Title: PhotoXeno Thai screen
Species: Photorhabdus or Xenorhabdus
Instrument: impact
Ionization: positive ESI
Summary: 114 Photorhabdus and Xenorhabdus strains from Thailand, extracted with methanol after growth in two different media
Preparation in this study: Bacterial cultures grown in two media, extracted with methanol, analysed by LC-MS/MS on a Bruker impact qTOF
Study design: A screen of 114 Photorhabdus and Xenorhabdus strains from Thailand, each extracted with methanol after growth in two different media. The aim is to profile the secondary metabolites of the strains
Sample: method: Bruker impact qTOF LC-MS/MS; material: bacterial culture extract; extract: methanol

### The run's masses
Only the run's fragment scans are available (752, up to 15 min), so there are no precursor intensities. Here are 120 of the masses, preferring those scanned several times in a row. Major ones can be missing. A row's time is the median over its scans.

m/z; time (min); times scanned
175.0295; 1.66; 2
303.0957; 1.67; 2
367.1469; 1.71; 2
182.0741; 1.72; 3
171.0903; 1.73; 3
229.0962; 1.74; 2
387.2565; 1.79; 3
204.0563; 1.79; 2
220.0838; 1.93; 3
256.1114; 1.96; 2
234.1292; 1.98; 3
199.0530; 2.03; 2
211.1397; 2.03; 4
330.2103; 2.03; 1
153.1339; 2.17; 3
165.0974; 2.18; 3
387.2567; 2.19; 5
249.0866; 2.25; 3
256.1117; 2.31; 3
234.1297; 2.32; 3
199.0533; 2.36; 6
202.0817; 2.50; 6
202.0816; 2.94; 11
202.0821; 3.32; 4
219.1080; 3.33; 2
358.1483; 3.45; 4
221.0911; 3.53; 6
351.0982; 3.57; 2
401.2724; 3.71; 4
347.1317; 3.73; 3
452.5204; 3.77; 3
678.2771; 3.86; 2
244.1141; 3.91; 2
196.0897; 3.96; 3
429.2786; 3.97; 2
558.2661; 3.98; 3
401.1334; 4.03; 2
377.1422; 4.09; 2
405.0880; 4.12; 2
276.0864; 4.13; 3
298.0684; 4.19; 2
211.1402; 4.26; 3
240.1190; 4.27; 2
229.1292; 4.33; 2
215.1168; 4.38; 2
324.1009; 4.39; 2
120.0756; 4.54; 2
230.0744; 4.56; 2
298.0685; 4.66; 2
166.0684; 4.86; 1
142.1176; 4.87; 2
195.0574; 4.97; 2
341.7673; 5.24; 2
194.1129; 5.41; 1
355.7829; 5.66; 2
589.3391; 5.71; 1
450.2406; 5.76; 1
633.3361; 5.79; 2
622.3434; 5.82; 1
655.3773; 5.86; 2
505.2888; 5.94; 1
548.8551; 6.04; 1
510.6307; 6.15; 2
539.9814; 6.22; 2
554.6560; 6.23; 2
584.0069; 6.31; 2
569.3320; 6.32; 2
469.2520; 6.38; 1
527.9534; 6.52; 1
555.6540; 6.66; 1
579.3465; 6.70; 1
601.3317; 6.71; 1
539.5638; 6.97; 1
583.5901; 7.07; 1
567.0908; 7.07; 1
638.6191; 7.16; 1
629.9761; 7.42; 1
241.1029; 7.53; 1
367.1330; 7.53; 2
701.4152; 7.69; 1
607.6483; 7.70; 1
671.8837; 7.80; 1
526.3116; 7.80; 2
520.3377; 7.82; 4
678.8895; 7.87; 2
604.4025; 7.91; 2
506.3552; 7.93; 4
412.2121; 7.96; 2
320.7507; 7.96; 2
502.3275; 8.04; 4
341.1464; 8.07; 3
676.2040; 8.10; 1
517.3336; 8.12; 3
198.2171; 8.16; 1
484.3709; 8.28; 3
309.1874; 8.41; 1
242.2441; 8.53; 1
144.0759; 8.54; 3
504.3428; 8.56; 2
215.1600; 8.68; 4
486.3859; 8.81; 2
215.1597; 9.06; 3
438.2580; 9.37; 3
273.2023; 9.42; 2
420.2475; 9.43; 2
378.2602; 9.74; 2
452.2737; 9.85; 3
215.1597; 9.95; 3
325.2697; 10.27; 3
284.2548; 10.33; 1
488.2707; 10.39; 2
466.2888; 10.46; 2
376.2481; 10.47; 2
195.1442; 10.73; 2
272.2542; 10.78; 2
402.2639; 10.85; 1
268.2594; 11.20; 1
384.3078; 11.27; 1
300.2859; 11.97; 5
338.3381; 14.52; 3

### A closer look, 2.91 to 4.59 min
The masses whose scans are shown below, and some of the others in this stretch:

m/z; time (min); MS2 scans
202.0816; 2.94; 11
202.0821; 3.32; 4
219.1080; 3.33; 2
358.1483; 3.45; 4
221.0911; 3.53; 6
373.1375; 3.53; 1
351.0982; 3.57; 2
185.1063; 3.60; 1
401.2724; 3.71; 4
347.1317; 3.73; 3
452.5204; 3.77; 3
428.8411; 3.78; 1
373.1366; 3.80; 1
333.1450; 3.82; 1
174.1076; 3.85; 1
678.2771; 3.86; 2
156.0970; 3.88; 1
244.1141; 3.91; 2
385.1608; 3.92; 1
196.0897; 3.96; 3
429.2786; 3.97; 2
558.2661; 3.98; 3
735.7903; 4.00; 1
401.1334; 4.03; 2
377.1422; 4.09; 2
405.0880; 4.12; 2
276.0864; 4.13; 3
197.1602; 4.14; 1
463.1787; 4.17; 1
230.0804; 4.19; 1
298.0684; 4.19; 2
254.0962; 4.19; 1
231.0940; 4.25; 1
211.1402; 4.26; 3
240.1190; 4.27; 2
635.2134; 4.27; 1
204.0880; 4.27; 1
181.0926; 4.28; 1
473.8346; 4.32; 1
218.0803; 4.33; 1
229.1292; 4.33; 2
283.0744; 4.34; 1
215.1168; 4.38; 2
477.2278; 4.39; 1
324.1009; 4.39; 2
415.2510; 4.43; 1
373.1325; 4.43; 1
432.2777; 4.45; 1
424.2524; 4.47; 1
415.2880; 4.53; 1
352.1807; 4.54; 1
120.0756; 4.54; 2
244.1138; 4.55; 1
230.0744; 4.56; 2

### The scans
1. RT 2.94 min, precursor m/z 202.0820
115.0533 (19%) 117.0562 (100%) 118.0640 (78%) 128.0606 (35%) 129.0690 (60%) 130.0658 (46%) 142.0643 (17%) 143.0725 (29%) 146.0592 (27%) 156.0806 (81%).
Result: Likely formula C12H11NO2 ([M+H]+, ion C12H12NO2+).
Peak formulas, by exact mass: 115.0533 = C9H7+ loss of C3H5NO2; 118.0640 = C8H8N+ loss of C4H4O2; 129.0690 = C10H9+ loss of C2H3NO2; 130.0658 = C9H8N+ loss of C3H4O2; 142.0643 = C10H8N+ loss of C2H4O2; 146.0592 = C9H8NO+ loss of C3H4O; 156.0806 = C11H10N+ loss of CH2O2

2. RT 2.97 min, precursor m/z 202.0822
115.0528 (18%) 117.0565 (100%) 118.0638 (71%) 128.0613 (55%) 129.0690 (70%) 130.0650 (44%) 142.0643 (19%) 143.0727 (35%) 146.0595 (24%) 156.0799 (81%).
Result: Likely formula C12H11NO2 ([M+H]+, ion C12H12NO2+).
Peak formulas, by exact mass: 115.0528 = C9H7+ loss of C3H5NO2; 118.0638 = C8H8N+ loss of C4H4O2; 129.0690 = C10H9+ loss of C2H3NO2; 130.0650 = C9H8N+ loss of C3H4O2; 142.0643 = C10H8N+ loss of C2H4O2; 146.0595 = C9H8NO+ loss of C3H4O; 156.0799 = C11H10N+ loss of CH2O2

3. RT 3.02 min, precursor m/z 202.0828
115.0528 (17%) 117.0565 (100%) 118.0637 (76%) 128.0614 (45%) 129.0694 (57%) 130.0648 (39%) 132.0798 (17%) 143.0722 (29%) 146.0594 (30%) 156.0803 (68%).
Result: Likely formula C12H11NO2 ([M+H]+, ion C12H12NO2+).
Peak formulas, by exact mass: 115.0528 = C9H7+ loss of C3H5NO2; 118.0637 = C8H8N+ loss of C4H4O2; 129.0694 = C10H9+ loss of C2H3NO2; 130.0648 = C9H8N+ loss of C3H4O2; 132.0798 = C9H10N+ loss of C3H2O2; 146.0594 = C9H8NO+ loss of C3H4O; 156.0803 = C11H10N+ loss of CH2O2

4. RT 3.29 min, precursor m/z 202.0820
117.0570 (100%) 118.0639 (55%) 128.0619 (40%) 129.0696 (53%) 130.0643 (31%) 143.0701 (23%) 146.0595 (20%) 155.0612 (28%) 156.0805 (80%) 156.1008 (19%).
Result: Likely formula C12H11NO2 ([M+H]+, ion C12H12NO2+).
Peak formulas, by exact mass: 118.0639 = C8H8N+ loss of C4H4O2; 129.0696 = C10H9+ loss of C2H3NO2; 130.0643 = C9H8N+ loss of C3H4O2; 146.0595 = C9H8NO+ loss of C3H4O; 156.0805 = C11H10N+ loss of CH2O2

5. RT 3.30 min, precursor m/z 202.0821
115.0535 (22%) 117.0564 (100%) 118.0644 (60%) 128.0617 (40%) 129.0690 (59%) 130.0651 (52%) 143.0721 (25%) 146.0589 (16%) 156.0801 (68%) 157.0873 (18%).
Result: Likely formula C12H11NO2 ([M+H]+, ion C12H12NO2+).
Peak formulas, by exact mass: 115.0535 = C9H7+ loss of C3H5NO2; 118.0644 = C8H8N+ loss of C4H4O2; 129.0690 = C10H9+ loss of C2H3NO2; 130.0651 = C9H8N+ loss of C3H4O2; 146.0589 = C9H8NO+ loss of C3H4O; 156.0801 = C11H10N+ loss of CH2O2

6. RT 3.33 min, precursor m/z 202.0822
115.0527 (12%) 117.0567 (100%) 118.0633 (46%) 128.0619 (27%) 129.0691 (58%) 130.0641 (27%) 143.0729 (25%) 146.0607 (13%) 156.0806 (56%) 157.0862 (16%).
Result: Likely formula C12H11NO2 ([M+H]+, ion C12H12NO2+).
Peak formulas, by exact mass: 115.0527 = C9H7+ loss of C3H5NO2; 118.0633 = C8H8N+ loss of C4H4O2; 129.0691 = C10H9+ loss of C2H3NO2; 130.0641 = C9H8N+ loss of C3H4O2; 146.0607 = C9H8NO+ loss of C3H4O; 156.0806 = C11H10N+ loss of CH2O2

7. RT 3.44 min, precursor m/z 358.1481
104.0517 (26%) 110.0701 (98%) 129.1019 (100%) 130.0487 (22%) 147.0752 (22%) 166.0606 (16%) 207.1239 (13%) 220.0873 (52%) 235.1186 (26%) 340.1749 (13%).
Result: No annotation.

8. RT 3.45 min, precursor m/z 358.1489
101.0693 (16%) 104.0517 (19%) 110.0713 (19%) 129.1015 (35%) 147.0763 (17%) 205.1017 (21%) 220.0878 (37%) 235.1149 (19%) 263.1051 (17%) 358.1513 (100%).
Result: Ranked ion formulas (unconfirmed): C17H20N5O4+, score 0.22. Small ions: 101.0693 C4H9N2O+.

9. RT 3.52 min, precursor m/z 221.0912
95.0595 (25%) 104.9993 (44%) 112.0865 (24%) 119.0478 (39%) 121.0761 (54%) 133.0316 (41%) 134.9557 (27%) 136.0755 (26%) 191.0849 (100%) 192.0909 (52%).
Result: Best ion formula, uncertain: C11H13N2O3+. This scan alone may not settle the call. Much of the strong signal is not assigned to this ion.

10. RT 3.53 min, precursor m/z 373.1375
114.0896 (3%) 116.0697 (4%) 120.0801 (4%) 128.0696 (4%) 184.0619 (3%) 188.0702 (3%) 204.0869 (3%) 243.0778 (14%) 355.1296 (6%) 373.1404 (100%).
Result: Ranked ion formulas (unconfirmed): C14H26N2NaO6S+, score 0.11; C16H25N2O6S+, score 0.10. Precursor loses H2O to 355.1296. Small ions: 116.0697 C5H10NO2+.

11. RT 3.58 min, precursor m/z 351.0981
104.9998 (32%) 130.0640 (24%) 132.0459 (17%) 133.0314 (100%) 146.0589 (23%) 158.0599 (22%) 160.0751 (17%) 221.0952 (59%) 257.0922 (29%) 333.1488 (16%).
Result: Reads as calcium adduct ion (CaC17H24O3Cl+).

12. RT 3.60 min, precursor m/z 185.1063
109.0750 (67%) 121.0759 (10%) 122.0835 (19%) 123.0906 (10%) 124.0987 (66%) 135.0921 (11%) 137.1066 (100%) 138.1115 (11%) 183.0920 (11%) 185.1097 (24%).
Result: Best ion formula, uncertain: C12H13N2+.

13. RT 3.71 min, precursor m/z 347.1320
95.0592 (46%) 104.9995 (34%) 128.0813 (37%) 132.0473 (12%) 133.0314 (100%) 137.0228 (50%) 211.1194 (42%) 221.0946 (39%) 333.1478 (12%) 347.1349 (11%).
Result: Best ion formula, uncertain: C16H19N4O5+.

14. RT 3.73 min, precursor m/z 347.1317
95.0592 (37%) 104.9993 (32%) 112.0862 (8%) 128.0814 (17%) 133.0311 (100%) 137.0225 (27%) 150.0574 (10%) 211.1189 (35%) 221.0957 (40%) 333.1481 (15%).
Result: Best ion formula, uncertain: C16H19N4O5+. Much of the strong signal is not assigned to this ion.

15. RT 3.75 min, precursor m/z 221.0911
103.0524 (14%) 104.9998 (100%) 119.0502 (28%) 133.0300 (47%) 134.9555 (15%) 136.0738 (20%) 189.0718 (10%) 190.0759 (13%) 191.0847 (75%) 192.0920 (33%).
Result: Best ion formula, uncertain: C11H13N2O3+. This scan alone may not settle the call. Much of the strong signal is not assigned to this ion.

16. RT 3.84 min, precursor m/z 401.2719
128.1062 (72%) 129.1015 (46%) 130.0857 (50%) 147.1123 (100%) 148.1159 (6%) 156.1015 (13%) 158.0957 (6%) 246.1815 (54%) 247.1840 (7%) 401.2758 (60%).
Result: Likely formula C19H36N4O5 ([M+H]+, ion C19H37N4O5+).
Possible structures for C19H36N4O5 [M+H]+ (probability): CCC(C)C(NC(C)=O)C(=O)NC(C(=O)NC(CCCCN)C(=O)O)C(C)C (in silico) (0.06); CC(=O)NC(CC(C)C)C(=O)NC(C(=O)NC(CCCCN)C(=O)O)C(C)C (in silico) (0.05); other (0.89)
Peak formulas, by exact mass: 128.1062 = C7H14NO+; 129.1015 = C6H13N2O+; 130.0857 = C6H12NO2+; 147.1123 = C6H15N2O2+; 156.1015 = C8H14NO2+; 158.0957 = C11H12N+; 401.2758 = precursor

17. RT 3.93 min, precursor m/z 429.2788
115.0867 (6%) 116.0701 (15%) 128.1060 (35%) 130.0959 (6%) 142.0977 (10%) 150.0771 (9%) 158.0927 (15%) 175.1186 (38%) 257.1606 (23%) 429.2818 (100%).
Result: Small ions: 116.0701 C5H10NO2+, 115.0867 C5H11N2O+.

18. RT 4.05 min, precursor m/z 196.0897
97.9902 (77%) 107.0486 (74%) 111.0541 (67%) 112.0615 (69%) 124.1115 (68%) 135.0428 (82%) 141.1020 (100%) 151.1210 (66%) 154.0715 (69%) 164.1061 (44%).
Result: Not annotated.

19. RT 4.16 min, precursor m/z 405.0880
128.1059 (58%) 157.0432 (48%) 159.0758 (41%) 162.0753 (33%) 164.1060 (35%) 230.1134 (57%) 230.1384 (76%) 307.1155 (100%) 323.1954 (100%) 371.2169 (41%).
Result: The ion is C12H26N2O7PS2+. This scan alone may not settle the call.
Peak formulas, by exact mass: 128.1059 = C7H14NO+; 159.0758 = C6H11N2O3+; 162.0753 = C6H12NO4+; 164.1060 = C10H14NO+; 230.1384 = C11H20NO4+

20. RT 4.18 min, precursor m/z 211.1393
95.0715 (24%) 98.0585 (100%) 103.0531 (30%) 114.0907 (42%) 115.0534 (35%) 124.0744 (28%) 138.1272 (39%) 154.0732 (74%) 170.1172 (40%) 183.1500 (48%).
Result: Not annotated.

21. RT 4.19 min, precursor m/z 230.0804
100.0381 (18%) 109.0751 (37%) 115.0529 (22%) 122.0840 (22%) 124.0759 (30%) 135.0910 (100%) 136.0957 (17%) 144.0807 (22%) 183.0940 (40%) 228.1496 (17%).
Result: Best ion formula, uncertain: C13H12NO3+. This scan alone may not settle the call. Much of the strong signal is not assigned to this ion.

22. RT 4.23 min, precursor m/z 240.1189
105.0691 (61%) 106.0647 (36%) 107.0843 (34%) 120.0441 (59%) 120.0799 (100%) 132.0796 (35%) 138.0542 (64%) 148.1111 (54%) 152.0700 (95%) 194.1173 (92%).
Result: Likely formula C12H17NO4 ([M+H]+, ion C12H18NO4+). This scan alone may not settle the call.
Possible structures for C12H17NO4 [M+H]+ (probability): CC1=C(C(=O)O)C(C(C)C)C(C(=O)O)=C(C)N1 (0.13); CCCC1C(C(=O)O)=C(C)NC(C)=C1C(=O)O (0.08); other (0.79)
Peak formulas, by exact mass: 105.0691 = C8H9+; 106.0647 = C7H8N+; 107.0843 = C8H11+; 120.0441 = C7H6NO+; 120.0799 = C8H10N+; 132.0796 = C9H10N+; 138.0542 = C7H8NO2+; 148.1111 = C10H14N+ loss of C2H4O4; 152.0700 = C8H10NO2+ loss of C4H8O2; 194.1173 = C11H16NO2+ loss of CH2O2

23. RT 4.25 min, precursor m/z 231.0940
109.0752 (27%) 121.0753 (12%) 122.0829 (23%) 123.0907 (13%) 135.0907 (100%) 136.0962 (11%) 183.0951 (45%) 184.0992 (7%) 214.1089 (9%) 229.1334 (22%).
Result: Best ion formula, uncertain: C13H15N2S+.
Peak formulas, by exact mass: 109.0752 = C6H9N2+; 121.0753 = C7H9N2+; 123.0907 = C7H11N2+; 135.0907 = C8H11N2+ loss of C5H4S

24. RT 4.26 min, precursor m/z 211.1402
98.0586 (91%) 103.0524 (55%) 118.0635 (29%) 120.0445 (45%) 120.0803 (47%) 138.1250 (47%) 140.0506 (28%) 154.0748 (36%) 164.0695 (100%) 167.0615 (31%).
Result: Best ion formula, uncertain: C11H19N2O2+. This scan alone may not settle the call.
Peak formulas, by exact mass: 98.0586 = C5H8NO+; 103.0524 = C8H7+; 118.0635 = C8H8N+; 120.0803 = C8H10N+ loss of C3H9NO2; 138.1250 = C9H16N+ loss of C2H3NO2

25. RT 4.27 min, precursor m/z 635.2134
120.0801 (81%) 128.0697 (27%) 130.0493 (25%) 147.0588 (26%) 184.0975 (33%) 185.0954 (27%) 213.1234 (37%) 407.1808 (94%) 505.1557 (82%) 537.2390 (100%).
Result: Precursor loses H3PO4 to 537.2390.

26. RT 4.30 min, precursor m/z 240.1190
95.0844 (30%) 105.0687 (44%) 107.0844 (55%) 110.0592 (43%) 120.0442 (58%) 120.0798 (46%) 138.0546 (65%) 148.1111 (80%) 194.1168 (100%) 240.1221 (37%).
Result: Likely formula C12H17NO4 ([M+H]+, ion C12H18NO4+). This scan alone may not settle the call.
Possible structures for C12H17NO4 [M+H]+ (probability): CC1=C(C(=O)O)C(C(C)C)C(C(=O)O)=C(C)N1 (0.11); CCCC1C(C(=O)O)=C(C)NC(C)=C1C(=O)O (0.07); other (0.82)
Peak formulas, by exact mass: 95.0844 = C7H11+; 105.0687 = C8H9+; 107.0844 = C8H11+; 110.0592 = C6H8NO+; 120.0442 = C7H6NO+; 120.0798 = C8H10N+; 138.0546 = C7H8NO2+; 148.1111 = C10H14N+ loss of C2H4O4; 194.1168 = C11H16NO2+ loss of CH2O2; 240.1221 = precursor

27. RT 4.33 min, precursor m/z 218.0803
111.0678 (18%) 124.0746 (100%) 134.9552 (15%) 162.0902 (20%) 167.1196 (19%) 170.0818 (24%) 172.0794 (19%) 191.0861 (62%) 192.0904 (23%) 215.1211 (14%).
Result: No annotation.

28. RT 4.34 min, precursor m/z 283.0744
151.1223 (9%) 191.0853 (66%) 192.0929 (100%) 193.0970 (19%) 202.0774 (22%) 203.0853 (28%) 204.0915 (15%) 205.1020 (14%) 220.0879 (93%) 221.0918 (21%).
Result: Reads as calcium adduct ion (CaC14H15N2O2+).

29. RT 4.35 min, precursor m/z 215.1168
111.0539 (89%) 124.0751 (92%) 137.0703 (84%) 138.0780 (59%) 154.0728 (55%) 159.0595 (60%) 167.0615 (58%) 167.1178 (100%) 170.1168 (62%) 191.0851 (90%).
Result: Precursor loses C6H6 to 137.0703.

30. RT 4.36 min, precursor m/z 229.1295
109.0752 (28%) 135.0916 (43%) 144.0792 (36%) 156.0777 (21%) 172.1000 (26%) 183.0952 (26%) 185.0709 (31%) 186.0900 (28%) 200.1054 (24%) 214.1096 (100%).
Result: Ranked ion formulas (unconfirmed): C14H17N2O+, score 0.23.

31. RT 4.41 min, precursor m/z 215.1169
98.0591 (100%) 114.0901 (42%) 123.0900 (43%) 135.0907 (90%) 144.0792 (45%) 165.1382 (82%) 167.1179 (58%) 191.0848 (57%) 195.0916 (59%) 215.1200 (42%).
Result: Best ion formula, uncertain: C13H15N2O+.

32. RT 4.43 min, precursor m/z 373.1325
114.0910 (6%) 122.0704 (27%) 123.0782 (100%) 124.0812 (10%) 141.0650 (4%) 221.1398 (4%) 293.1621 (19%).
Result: Ranked ion formulas (unconfirmed): C14H21N4O8+, score 0.10.

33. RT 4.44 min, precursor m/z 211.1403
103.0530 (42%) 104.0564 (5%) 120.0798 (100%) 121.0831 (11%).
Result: Likely formula C11H18N2O2 ([M+H]+, ion C11H19N2O2+).
Peak formulas, by exact mass: 103.0530 = C8H7+; 120.0798 = C8H10N+ loss of C3H9NO2

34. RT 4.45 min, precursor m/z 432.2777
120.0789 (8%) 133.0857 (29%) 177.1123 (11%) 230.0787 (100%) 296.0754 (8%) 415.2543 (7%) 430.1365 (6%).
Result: Best ion formula, uncertain: C18H42NO10+.

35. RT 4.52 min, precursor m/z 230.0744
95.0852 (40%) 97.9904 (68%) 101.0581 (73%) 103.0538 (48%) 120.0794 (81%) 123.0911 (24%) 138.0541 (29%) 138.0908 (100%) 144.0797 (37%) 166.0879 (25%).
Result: No annotation.

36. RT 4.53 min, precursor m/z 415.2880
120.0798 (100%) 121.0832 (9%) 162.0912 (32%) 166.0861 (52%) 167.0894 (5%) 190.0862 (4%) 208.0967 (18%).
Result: Ranked ion formulas (unconfirmed): C20H39N4O5+, score 0.11.

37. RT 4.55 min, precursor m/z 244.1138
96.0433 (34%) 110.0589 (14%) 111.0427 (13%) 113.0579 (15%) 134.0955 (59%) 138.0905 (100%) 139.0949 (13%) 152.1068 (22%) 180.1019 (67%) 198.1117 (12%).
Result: Likely formula C11H17NO5 ([M+H]+, ion C11H18NO5+).
Peak formulas, by exact mass: 96.0433 = C5H6NO+; 110.0589 = C6H8NO+; 111.0427 = C6H7O2+; 113.0579 = C6H9O2+; 134.0955 = C9H12N+; 138.0905 = C8H12NO+; 152.1068 = C9H14NO+ loss of C2H4O4; 180.1019 = C10H14NO2+ loss of CH2O2 + H2O; 198.1117 = C10H16NO3+ loss of CH2O2

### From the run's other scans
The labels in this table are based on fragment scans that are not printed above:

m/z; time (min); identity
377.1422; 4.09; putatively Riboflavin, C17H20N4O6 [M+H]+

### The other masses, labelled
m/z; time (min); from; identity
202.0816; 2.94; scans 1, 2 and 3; probably C12H11NO2 [M+H]+
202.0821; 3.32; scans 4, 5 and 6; probably C12H11NO2 [M+H]+
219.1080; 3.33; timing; probably [M+NH4]+ of the molecule that gives 202.0821 (C12H11NO2)
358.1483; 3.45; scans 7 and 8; unlabelled
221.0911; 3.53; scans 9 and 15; tentatively C11H13N2O3+ (the spectrum may be mixed)
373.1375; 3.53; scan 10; unlabelled
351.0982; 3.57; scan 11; probably a calcium adduct ion
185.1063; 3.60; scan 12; tentatively C12H13N2+
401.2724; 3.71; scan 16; probably C19H36N4O5 [M+H]+
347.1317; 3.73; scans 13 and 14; tentatively C16H19N4O5+
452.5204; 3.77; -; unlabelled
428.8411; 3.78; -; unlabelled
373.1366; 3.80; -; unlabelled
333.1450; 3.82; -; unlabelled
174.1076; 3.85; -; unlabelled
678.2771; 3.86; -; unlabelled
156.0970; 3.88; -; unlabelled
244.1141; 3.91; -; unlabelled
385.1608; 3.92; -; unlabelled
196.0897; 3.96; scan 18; unlabelled
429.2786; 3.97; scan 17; unlabelled
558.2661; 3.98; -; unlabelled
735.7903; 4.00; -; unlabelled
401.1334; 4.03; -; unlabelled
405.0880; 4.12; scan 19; probably C12H26N2O7PS2+
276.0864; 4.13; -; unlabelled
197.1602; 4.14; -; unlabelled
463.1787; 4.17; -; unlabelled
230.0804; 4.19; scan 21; tentatively C13H12NO3+ (the spectrum may be mixed)
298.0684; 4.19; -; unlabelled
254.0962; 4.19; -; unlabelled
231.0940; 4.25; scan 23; tentatively C13H15N2S+
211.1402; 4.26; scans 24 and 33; probably C11H18N2O2 [M+H]+
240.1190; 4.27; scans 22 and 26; probably C12H17NO4 [M+H]+
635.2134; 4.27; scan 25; unlabelled
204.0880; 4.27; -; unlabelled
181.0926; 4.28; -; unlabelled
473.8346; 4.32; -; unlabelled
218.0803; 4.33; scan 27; unlabelled
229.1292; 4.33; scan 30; unlabelled
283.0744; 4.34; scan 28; probably a calcium adduct ion
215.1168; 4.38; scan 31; tentatively C13H15N2O+
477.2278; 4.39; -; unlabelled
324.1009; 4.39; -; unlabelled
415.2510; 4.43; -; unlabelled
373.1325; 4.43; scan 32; unlabelled
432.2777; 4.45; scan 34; tentatively C18H42NO10+
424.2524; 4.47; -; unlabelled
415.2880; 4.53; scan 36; unlabelled
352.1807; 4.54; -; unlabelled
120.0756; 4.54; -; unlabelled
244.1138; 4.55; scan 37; probably C11H17NO5 [M+H]+
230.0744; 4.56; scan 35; unlabelled

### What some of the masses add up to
- At 3.32 min, 2 masses probably come from one molecule, C12H11NO2: 202.0821 [M+H]+ and 219.1080 [M+NH4]+.